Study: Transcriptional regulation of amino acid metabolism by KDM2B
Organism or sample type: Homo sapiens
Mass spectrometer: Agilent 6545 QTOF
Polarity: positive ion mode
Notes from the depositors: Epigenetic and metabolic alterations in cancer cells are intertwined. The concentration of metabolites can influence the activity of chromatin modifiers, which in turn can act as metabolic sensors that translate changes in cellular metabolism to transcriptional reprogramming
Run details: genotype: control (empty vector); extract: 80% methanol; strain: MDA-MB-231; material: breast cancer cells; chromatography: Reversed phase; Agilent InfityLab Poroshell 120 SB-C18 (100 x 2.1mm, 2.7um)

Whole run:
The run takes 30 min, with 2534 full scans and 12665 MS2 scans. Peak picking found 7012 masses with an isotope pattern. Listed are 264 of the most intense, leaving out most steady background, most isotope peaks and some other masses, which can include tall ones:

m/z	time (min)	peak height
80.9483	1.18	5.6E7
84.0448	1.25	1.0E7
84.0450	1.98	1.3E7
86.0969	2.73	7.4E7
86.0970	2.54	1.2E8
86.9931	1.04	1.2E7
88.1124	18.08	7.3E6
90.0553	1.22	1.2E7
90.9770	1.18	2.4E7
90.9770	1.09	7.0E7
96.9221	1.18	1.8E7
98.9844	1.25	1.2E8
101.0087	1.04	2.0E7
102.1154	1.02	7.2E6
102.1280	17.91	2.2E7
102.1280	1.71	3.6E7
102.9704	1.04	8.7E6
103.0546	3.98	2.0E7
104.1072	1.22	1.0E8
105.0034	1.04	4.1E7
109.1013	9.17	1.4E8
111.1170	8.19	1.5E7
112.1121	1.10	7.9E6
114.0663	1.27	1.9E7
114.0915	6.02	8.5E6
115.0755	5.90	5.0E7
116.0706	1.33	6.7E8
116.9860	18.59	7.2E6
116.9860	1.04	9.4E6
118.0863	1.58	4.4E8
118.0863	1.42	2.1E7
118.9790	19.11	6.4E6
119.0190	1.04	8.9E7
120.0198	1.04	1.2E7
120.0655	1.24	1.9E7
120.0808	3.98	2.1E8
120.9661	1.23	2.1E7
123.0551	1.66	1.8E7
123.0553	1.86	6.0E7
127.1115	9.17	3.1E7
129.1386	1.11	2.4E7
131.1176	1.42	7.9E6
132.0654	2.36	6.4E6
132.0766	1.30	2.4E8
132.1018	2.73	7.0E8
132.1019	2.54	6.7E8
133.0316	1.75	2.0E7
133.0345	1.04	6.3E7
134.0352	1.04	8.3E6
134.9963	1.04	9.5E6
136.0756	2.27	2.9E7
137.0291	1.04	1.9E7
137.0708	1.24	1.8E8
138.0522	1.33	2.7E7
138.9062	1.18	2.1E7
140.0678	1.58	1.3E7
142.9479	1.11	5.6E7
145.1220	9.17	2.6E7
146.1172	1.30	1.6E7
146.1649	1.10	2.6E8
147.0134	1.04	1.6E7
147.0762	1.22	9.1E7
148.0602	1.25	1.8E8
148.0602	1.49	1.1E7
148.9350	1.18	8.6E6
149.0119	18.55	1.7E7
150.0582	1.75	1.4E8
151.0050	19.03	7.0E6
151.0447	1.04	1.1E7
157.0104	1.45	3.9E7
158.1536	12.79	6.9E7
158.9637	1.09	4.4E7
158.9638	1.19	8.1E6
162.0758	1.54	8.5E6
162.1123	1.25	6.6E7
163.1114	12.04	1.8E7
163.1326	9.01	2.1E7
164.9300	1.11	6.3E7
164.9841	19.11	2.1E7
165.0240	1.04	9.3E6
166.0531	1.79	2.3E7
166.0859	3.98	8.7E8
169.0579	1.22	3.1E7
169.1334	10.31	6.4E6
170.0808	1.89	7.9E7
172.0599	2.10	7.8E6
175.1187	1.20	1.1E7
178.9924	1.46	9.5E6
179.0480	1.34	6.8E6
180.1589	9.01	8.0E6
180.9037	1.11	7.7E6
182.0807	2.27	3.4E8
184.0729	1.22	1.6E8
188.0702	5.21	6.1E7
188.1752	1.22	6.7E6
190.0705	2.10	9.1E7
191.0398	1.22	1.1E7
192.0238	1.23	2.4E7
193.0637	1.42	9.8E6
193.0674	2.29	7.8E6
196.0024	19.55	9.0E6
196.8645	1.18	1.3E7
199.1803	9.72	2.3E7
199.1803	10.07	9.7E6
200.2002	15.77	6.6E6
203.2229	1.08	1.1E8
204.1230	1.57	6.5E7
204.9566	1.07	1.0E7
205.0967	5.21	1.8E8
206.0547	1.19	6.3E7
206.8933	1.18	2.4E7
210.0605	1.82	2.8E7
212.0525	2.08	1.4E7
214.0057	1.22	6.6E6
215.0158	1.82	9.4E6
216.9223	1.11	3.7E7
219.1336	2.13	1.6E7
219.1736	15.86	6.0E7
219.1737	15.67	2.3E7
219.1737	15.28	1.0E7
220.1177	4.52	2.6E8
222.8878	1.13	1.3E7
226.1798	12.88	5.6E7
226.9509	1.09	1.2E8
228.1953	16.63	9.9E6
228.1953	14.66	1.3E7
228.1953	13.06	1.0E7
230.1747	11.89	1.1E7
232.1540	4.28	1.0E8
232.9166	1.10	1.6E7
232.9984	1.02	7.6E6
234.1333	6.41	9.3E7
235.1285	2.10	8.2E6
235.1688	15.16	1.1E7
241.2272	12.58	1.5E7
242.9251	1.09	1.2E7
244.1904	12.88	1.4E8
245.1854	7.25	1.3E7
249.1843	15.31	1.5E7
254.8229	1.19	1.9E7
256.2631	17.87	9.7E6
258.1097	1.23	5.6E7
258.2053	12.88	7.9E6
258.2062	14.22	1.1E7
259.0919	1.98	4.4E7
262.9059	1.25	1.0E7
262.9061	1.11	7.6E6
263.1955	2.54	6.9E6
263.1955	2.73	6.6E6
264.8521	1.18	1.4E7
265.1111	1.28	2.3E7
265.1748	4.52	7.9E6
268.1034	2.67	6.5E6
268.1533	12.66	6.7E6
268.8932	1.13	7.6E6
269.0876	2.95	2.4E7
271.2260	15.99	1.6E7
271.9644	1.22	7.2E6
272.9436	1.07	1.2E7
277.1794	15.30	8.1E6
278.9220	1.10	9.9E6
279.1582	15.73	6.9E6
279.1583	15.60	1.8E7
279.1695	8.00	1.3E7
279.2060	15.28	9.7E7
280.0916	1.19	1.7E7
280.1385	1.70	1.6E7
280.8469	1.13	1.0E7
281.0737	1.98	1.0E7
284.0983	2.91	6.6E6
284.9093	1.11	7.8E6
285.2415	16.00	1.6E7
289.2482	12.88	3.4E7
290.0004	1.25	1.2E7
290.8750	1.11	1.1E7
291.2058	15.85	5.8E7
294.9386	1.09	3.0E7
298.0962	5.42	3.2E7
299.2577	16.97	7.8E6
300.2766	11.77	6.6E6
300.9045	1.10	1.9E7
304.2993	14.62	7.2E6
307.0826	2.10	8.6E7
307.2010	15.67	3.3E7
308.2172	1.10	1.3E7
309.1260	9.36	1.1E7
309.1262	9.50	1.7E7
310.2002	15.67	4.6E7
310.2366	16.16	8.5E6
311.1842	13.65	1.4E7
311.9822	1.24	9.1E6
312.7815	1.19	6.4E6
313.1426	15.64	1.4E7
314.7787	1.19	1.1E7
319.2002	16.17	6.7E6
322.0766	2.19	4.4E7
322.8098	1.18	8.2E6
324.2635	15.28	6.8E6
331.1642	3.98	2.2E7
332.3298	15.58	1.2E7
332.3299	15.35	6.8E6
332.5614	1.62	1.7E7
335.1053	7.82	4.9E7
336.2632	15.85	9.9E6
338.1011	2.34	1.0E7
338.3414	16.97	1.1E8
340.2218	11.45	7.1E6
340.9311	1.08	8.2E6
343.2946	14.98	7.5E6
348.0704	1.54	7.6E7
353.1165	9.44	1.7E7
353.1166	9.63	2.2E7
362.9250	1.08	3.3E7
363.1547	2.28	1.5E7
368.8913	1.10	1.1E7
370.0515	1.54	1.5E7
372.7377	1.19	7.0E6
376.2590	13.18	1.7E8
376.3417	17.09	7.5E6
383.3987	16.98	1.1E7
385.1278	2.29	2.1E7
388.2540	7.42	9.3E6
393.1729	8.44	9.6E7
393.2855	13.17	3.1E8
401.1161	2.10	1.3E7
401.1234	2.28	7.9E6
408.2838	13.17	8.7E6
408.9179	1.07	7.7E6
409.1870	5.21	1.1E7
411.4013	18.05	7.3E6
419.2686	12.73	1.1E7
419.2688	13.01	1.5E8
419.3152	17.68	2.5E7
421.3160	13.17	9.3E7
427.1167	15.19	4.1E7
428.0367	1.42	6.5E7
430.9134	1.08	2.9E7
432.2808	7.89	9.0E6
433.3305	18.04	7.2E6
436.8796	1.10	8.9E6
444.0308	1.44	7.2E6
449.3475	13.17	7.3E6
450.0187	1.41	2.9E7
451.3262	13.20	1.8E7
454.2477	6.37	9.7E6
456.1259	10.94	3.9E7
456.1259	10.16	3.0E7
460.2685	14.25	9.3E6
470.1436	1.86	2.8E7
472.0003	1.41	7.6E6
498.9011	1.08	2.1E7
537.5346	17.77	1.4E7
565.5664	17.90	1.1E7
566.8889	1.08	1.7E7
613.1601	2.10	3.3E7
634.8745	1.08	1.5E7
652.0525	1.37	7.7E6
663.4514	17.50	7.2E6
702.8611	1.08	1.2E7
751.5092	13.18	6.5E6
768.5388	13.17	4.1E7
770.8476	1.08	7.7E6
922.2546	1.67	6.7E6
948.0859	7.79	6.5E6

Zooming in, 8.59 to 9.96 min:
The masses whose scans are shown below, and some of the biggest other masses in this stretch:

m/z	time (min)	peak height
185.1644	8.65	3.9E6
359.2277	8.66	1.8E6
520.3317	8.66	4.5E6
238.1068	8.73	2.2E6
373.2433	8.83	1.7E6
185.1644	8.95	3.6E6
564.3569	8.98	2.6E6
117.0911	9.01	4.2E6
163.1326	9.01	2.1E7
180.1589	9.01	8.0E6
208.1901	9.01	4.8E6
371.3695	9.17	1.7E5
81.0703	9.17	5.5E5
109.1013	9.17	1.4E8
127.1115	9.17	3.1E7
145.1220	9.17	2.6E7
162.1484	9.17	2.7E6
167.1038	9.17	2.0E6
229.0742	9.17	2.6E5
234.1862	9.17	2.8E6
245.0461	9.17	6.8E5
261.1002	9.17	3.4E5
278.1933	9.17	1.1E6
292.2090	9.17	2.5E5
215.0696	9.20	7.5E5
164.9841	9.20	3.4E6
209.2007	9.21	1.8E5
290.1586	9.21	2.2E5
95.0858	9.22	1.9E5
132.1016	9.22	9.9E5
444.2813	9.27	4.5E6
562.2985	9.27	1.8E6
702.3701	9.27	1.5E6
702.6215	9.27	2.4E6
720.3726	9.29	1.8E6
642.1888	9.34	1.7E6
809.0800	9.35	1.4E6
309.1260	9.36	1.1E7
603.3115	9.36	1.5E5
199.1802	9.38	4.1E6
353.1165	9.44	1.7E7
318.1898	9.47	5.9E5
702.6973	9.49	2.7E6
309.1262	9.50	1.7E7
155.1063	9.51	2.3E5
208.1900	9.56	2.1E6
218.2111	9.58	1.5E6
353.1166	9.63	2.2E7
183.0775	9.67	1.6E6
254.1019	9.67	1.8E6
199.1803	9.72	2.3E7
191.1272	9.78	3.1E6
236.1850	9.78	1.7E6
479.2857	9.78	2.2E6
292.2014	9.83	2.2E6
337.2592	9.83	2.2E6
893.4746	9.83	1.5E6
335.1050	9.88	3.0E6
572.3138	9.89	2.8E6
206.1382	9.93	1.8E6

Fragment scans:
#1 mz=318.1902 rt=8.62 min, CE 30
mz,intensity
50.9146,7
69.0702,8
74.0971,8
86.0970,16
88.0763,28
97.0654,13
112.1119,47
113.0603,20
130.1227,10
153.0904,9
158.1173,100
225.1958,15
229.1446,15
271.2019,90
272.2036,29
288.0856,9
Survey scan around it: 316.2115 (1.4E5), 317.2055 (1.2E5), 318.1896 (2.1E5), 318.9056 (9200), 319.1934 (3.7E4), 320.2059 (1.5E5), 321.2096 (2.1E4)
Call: Best ion formula, uncertain: C15H28NO6+.
Peak assignments: m/z 229.1446 C12H21O4+ | m/z 158.1173 C8H16NO2+ | m/z 113.0603 C6H9O2+ | m/z 97.0654 C6H9O+ | m/z 69.0702 C5H9+

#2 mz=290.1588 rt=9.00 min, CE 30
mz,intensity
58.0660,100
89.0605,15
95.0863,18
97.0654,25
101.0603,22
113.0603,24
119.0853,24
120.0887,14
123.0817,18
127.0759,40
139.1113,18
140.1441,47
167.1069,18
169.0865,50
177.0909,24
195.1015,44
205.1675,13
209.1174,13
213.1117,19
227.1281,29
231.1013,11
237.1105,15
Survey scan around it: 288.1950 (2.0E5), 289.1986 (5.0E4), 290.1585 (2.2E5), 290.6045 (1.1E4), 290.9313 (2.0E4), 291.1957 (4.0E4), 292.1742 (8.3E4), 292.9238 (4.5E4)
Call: Composition C13H24NO6+; not identified further.
Peak assignments: m/z 227.1281 C12H19O4+ | m/z 209.1174 C12H17O3+ | m/z 195.1015 C11H15O3+ | m/z 177.0909 C11H13O2+ | m/z 169.0865 C9H13O3+ | m/z 167.1069 C10H15O2+ | m/z 139.1113 C9H15O+ | m/z 127.0759 C7H11O2+ | m/z 123.0817 C8H11O+ | m/z 119.0853 C9H11+ | m/z 113.0603 C6H9O2+ | m/z 101.0603 C5H9O2+ | m/z 97.0654 C6H9O+ | m/z 95.0863 C7H11+ | m/z 89.0605 C4H9O2+

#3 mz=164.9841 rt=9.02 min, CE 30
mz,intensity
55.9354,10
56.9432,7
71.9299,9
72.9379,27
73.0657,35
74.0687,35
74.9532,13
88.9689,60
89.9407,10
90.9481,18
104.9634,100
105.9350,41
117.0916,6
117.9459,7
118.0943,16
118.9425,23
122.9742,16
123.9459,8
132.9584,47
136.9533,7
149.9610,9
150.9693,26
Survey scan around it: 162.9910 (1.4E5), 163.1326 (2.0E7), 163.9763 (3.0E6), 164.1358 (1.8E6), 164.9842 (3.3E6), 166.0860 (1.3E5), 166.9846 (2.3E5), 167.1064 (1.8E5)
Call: Likely inorganic or metal-containing ion.

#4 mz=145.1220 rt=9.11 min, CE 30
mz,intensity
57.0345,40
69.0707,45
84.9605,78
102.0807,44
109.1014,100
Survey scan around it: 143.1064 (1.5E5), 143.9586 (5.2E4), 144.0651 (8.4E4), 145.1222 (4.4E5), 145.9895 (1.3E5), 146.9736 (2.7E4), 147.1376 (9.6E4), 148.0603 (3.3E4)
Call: Likely formula C8H16O2 ([M+H]+, ion C8H17O2+).
Peak assignments: m/z 109.1014 C8H13+ | m/z 69.0707 C5H9+ | m/z 57.0345 C3H5O+
Structure candidates for C8H16O2 [M+H]+, most likely first: 14% 3-(2-hydroxypropan-2-yl)-1-methylcyclobutan-1-ol, CC1(O)CC(C(C)(C)O)C1 | 8% 1,2-dimethylcyclohexane-1,3-diol, CC1C(O)CCCC1(C)O | 5% 3,3-dimethylcyclohexane-1,2-diol, CC1(C)CCCC(O)C1O | 73% none of these

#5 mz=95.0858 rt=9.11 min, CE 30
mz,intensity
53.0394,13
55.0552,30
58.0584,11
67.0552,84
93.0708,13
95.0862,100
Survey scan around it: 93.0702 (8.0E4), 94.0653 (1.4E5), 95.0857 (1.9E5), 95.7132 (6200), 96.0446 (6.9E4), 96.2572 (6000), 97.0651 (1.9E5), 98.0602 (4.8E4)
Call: Mass differences fit C2H4 to 67.0552, C3H6 to 53.0394.

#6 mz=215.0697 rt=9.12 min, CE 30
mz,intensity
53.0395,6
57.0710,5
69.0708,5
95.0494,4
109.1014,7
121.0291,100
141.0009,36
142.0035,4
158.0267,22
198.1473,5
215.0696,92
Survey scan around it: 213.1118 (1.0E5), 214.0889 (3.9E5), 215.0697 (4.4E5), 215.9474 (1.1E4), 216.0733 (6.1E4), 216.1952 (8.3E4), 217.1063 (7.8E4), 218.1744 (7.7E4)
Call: Likely formula C13H10O3 ([M+H]+, ion C13H11O3+).
Peak assignments: m/z 215.0696 precursor | m/z 121.0291 C7H5O2+ | m/z 95.0494 C6H7O+ | m/z 53.0395 C4H5+
Structure candidates for C13H10O3 [M+H]+, most likely first: 36% Phenyl salicylate, O=C(Oc1ccccc1)c1ccccc1O | 13% 4,4'-Dihydroxybenzophenone, O=C(c1ccc(O)cc1)c1ccc(O)cc1 | 5% 2,2'-Dihydroxybenzophenone, O=C(c1ccccc1O)c1ccccc1O | 5% 2,4'-Dihydroxybenzophenone, O=C(c1ccc(O)cc1)c1ccccc1O | 41% none of these

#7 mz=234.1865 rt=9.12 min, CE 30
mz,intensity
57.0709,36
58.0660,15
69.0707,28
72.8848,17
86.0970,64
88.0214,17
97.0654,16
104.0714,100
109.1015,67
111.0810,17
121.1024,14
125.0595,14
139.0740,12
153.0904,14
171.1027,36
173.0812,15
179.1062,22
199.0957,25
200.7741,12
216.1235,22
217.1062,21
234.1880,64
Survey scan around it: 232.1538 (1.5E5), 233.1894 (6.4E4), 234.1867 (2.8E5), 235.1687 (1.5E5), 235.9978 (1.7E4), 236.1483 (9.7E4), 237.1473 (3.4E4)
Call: Low-mass fragments fit 111.0810 C7H11O+, 109.1015 C8H13+, 97.0654 C6H9O+, 86.0970 C5H12N+. Commonly read as 86.0970 (leucine or isoleucine immonium), though other structures fit.

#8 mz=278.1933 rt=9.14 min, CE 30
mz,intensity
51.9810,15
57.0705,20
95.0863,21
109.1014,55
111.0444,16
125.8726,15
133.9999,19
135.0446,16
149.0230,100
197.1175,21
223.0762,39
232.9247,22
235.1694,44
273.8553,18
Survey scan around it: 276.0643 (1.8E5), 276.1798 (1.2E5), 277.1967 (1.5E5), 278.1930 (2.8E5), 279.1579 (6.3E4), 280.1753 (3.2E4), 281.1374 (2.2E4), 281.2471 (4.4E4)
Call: Low-mass fragments fit 109.1014 C8H13+, 95.0863 C7H11+, 57.0705 C4H9+.

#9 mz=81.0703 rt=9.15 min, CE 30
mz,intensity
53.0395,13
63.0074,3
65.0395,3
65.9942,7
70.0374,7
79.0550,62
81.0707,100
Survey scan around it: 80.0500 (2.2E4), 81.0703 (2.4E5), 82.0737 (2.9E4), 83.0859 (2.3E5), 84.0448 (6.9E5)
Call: Mass differences fit C2H4 to 53.0395. Low-mass fragments fit 79.0550 C6H7+.

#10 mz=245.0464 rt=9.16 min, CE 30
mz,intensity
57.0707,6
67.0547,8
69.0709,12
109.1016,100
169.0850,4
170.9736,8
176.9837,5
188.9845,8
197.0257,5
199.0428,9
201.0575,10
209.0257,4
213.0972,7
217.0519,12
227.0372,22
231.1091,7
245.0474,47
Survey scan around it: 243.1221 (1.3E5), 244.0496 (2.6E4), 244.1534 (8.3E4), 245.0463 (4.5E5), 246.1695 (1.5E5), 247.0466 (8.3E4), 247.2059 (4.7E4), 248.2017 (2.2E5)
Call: Mass differences fit H2O to 227.0372, CO to 217.0519. Low-mass fragments fit 109.1016 C8H13+, 67.0547 C5H7+.

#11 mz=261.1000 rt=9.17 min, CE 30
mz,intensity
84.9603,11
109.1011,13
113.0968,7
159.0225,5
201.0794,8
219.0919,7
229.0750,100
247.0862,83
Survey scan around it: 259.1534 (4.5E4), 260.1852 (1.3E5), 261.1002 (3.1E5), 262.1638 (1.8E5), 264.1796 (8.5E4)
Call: Mass differences fit CH4O to 229.0750. Low-mass fragments fit 113.0968 C7H13O+, 109.1011 C8H13+.

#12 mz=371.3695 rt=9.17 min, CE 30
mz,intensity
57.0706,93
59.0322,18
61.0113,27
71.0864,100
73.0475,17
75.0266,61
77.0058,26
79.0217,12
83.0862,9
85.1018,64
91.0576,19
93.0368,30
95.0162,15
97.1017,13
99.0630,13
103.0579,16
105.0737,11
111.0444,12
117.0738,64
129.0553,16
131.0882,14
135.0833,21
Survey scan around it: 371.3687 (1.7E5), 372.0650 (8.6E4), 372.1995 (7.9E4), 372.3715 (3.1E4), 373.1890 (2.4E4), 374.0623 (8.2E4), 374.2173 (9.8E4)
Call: Low-mass fragments fit 129.0553 C6H9O3+, 111.0444 C6H7O2+, 97.1017 C7H13+, 85.1018 C6H13+, 83.0862 C6H11+.

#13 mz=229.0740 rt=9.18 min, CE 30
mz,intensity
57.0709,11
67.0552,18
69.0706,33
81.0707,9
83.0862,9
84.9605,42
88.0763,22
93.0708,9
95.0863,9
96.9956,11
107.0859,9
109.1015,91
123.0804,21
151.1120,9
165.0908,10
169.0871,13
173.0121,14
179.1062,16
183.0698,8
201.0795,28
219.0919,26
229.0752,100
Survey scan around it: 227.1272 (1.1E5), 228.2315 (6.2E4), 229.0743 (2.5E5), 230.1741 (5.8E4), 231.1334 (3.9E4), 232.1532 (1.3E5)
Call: Mass differences fit CO to 201.0795, C4H8 to 173.0121. Low-mass fragments fit 109.1015 C8H13+, 107.0859 C8H11+, 95.0863 C7H11+, 88.0763 C4H10NO+, 83.0862 C6H11+.

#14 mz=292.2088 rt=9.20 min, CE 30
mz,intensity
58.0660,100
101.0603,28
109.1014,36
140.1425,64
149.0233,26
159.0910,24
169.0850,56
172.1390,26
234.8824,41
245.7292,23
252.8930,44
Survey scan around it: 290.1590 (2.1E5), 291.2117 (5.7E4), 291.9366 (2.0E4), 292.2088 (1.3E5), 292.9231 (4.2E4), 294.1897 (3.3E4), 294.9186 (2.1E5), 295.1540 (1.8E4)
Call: Low-mass fragments fit 109.1014 C8H13+.

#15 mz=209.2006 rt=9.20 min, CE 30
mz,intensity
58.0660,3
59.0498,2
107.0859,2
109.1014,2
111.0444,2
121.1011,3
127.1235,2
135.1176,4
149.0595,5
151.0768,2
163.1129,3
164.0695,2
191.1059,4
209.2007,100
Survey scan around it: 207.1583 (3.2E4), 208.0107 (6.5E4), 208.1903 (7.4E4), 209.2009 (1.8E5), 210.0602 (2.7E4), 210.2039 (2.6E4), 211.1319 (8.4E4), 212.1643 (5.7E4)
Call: Best ion formula, uncertain: C13H25N2+. This spectrum alone may not be enough to confirm it.

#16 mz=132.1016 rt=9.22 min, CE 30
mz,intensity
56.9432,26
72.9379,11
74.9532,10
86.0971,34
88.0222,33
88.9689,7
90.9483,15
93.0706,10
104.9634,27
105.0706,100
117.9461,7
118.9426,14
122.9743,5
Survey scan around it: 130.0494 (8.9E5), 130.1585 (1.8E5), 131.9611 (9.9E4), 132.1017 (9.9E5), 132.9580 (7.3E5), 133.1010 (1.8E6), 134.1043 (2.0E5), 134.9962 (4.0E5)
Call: Composition C6H14NO2+; not identified further. Some main peaks are unassigned, so the spectrum may be mixed.

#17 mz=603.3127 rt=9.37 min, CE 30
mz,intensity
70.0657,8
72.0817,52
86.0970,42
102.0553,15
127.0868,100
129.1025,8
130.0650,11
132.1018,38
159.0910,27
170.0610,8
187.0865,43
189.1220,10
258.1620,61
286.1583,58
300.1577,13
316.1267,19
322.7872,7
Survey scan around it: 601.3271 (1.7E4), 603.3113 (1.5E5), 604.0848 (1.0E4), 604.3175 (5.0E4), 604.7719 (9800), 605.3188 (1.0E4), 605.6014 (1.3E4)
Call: Low-mass fragments fit 129.1025 C6H13N2O+, 127.0868 C6H11N2O+, 102.0553 C4H8NO2+, 86.0970 C5H12N+, 70.0657 C4H8N+. Commonly read as 86.0970 (leucine or isoleucine immonium), though other structures fit.

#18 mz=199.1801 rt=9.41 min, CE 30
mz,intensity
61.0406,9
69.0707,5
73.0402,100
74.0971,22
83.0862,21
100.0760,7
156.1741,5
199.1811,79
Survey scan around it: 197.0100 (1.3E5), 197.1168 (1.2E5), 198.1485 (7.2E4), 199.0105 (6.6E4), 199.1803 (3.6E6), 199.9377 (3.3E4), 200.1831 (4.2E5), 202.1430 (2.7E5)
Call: Likely formula C11H22N2O ([M+H]+, ion C11H23N2O+).
Peak assignments: m/z 199.1811 precursor | m/z 100.0760 C5H10NO+ | m/z 83.0862 C6H11+ | m/z 74.0971 C4H12N+ | m/z 73.0402 C2H5N2O+ | m/z 69.0707 C5H9+
Structure candidates for C11H22N2O [M+H]+, most likely first: 10% 3-cyclohexyl-1,1-diethylurea, CCN(CC)C(=O)NC1CCCCC1 | 90% none of these

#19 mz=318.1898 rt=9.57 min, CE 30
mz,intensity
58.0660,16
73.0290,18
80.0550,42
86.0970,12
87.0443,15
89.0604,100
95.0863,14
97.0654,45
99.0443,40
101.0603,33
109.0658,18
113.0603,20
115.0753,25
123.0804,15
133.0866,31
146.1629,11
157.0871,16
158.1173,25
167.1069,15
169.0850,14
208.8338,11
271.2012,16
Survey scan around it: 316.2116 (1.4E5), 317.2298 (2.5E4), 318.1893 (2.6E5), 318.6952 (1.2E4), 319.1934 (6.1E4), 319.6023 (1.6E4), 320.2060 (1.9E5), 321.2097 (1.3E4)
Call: Composition C15H28NO6+; not identified further. This scan alone may not settle the call.
Peak assignments: m/z 167.1069 C10H15O2+ | m/z 158.1173 C8H16NO2+ | m/z 157.0871 C8H13O3+ | m/z 133.0866 C6H13O3+ | m/z 123.0804 C8H11O+ | m/z 115.0753 C6H11O2+ | m/z 113.0603 C6H9O2+ | m/z 109.0658 C7H9O+ | m/z 101.0603 C5H9O2+ | m/z 99.0443 C5H7O2+ | m/z 97.0654 C6H9O+ | m/z 95.0863 C7H11+ | m/z 89.0604 C4H9O2+ | m/z 87.0443 C4H7O2+ | m/z 73.0290 C3H5O2+

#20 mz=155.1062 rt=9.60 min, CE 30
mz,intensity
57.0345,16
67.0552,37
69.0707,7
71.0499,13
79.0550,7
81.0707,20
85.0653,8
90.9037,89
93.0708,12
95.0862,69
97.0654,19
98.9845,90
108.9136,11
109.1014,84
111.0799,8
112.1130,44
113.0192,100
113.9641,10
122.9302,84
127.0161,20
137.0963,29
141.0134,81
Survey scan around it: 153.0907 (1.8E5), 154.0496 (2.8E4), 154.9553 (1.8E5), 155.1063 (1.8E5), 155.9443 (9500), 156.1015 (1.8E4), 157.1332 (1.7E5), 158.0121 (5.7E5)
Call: Composition C9H15O2+; not identified further. Some main peaks are unassigned, so the spectrum may be mixed. The spectrum may be mixed.

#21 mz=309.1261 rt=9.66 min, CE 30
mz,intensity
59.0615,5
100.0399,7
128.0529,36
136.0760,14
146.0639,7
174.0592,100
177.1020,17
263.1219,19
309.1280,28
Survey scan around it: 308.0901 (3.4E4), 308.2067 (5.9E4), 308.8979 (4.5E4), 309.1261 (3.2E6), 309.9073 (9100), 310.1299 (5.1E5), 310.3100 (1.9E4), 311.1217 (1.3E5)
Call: Composition C15H21N2O3S+; not identified further. Class: Carboxylic acids and derivatives.
Peak assignments: m/z 309.1280 precursor | m/z 263.1219 C14H19N2OS+ | m/z 177.1020 C10H13N2O+ | m/z 174.0592 C7H12NO2S+ | m/z 146.0639 C6H12NOS+ | m/z 136.0760 C8H10NO+ | m/z 128.0529 C6H10NS+ | m/z 100.0399 C4H6NO2+ | m/z 59.0615 C2H7N2+

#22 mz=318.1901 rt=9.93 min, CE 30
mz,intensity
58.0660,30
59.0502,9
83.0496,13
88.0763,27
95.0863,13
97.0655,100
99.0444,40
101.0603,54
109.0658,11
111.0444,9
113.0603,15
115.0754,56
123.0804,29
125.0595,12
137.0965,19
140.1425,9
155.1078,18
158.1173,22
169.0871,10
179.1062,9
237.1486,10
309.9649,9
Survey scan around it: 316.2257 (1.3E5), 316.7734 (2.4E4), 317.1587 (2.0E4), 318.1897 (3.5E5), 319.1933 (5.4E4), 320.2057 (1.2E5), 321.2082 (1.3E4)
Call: Composition C15H28NO6+; not identified further.
Peak assignments: m/z 237.1486 C14H21O3+ | m/z 169.0871 C9H13O3+ | m/z 158.1173 C8H16NO2+ | m/z 155.1078 C9H15O2+ | m/z 137.0965 C9H13O+ | m/z 125.0595 C7H9O2+ | m/z 123.0804 C8H11O+ | m/z 115.0754 C6H11O2+ | m/z 113.0603 C6H9O2+ | m/z 111.0444 C6H7O2+ | m/z 109.0658 C7H9O+ | m/z 101.0603 C5H9O2+ | m/z 99.0444 C5H7O2+ | m/z 97.0655 C6H9O+ | m/z 95.0863 C7H11+ | m/z 83.0496 C5H7O+ | m/z 59.0502 C3H7O+

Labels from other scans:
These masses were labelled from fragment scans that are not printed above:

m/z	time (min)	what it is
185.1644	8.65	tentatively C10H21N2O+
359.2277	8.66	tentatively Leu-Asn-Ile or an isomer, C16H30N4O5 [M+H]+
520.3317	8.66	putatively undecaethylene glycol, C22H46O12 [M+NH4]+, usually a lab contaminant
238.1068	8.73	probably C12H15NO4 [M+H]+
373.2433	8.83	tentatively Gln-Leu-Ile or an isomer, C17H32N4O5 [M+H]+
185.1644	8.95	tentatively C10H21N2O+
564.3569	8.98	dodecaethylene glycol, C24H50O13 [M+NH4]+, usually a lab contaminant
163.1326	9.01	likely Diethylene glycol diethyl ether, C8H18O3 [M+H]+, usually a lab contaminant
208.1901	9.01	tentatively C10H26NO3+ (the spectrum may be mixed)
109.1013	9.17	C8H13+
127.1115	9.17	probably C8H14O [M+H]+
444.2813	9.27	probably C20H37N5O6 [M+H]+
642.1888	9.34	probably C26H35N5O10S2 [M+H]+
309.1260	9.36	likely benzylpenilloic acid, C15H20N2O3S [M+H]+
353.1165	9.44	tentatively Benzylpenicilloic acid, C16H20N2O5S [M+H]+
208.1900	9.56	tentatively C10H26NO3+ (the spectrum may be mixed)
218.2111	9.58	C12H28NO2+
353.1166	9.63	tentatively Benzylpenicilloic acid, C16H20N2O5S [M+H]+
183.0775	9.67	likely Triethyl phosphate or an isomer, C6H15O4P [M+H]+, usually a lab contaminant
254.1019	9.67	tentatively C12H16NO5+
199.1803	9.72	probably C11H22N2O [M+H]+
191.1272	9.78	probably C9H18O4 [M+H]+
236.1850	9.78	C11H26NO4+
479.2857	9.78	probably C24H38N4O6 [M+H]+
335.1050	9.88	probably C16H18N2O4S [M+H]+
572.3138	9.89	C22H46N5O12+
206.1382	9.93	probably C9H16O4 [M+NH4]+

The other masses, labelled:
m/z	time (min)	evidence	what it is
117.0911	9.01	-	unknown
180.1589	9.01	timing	probably [M+NH4]+ of the molecule that gives 163.1326 (likely Diethylene glycol diethyl ether), usually a lab contaminant
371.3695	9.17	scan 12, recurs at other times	unknown (perhaps background, or a peak's tail)
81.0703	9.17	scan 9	unknown
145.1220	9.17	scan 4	probably C8H16O2 [M+H]+
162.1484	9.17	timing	probably [M+NH4]+ of the molecule that gives 145.1220 (C8H16O2)
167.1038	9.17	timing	probably [M+Na]+ of the molecule that gives 145.1220 (C8H16O2)
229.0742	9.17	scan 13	unknown
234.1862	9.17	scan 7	unknown
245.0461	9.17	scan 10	unknown
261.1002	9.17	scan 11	unknown
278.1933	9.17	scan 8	unknown
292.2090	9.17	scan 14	unknown
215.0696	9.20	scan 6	probably C13H10O3 [M+H]+
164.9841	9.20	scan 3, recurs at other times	probably an inorganic or metal-containing ion (perhaps background, or a peak's tail)
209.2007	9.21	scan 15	tentatively C13H25N2+
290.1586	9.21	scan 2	C13H24NO6+
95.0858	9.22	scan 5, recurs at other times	unknown (perhaps background, or a peak's tail)
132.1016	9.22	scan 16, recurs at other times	probably C6H14NO2+ (the spectrum may be mixed) (perhaps background, or a peak's tail)
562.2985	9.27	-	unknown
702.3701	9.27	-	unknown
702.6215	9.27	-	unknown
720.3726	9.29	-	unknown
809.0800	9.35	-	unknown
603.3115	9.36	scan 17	unknown
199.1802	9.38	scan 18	probably C11H22N2O [M+H]+
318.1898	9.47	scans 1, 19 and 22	tentatively C15H28NO6+
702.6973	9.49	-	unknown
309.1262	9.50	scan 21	C15H21N2O3S+
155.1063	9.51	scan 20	probably C9H15O2+ (the spectrum may be mixed)
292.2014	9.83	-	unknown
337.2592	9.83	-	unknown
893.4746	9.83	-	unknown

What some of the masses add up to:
- At 9.01 min, 2 masses probably come from one molecule, likely Diethylene glycol diethyl ether (C8H18O3), usually a lab contaminant: 163.1326 [M+H]+ and 180.1589 [M+NH4]+.
- At 9.17 min, 3 masses probably come from one molecule, C8H16O2: 145.1220 [M+H]+, 167.1038 [M+Na]+ and 162.1484 [M+NH4]+.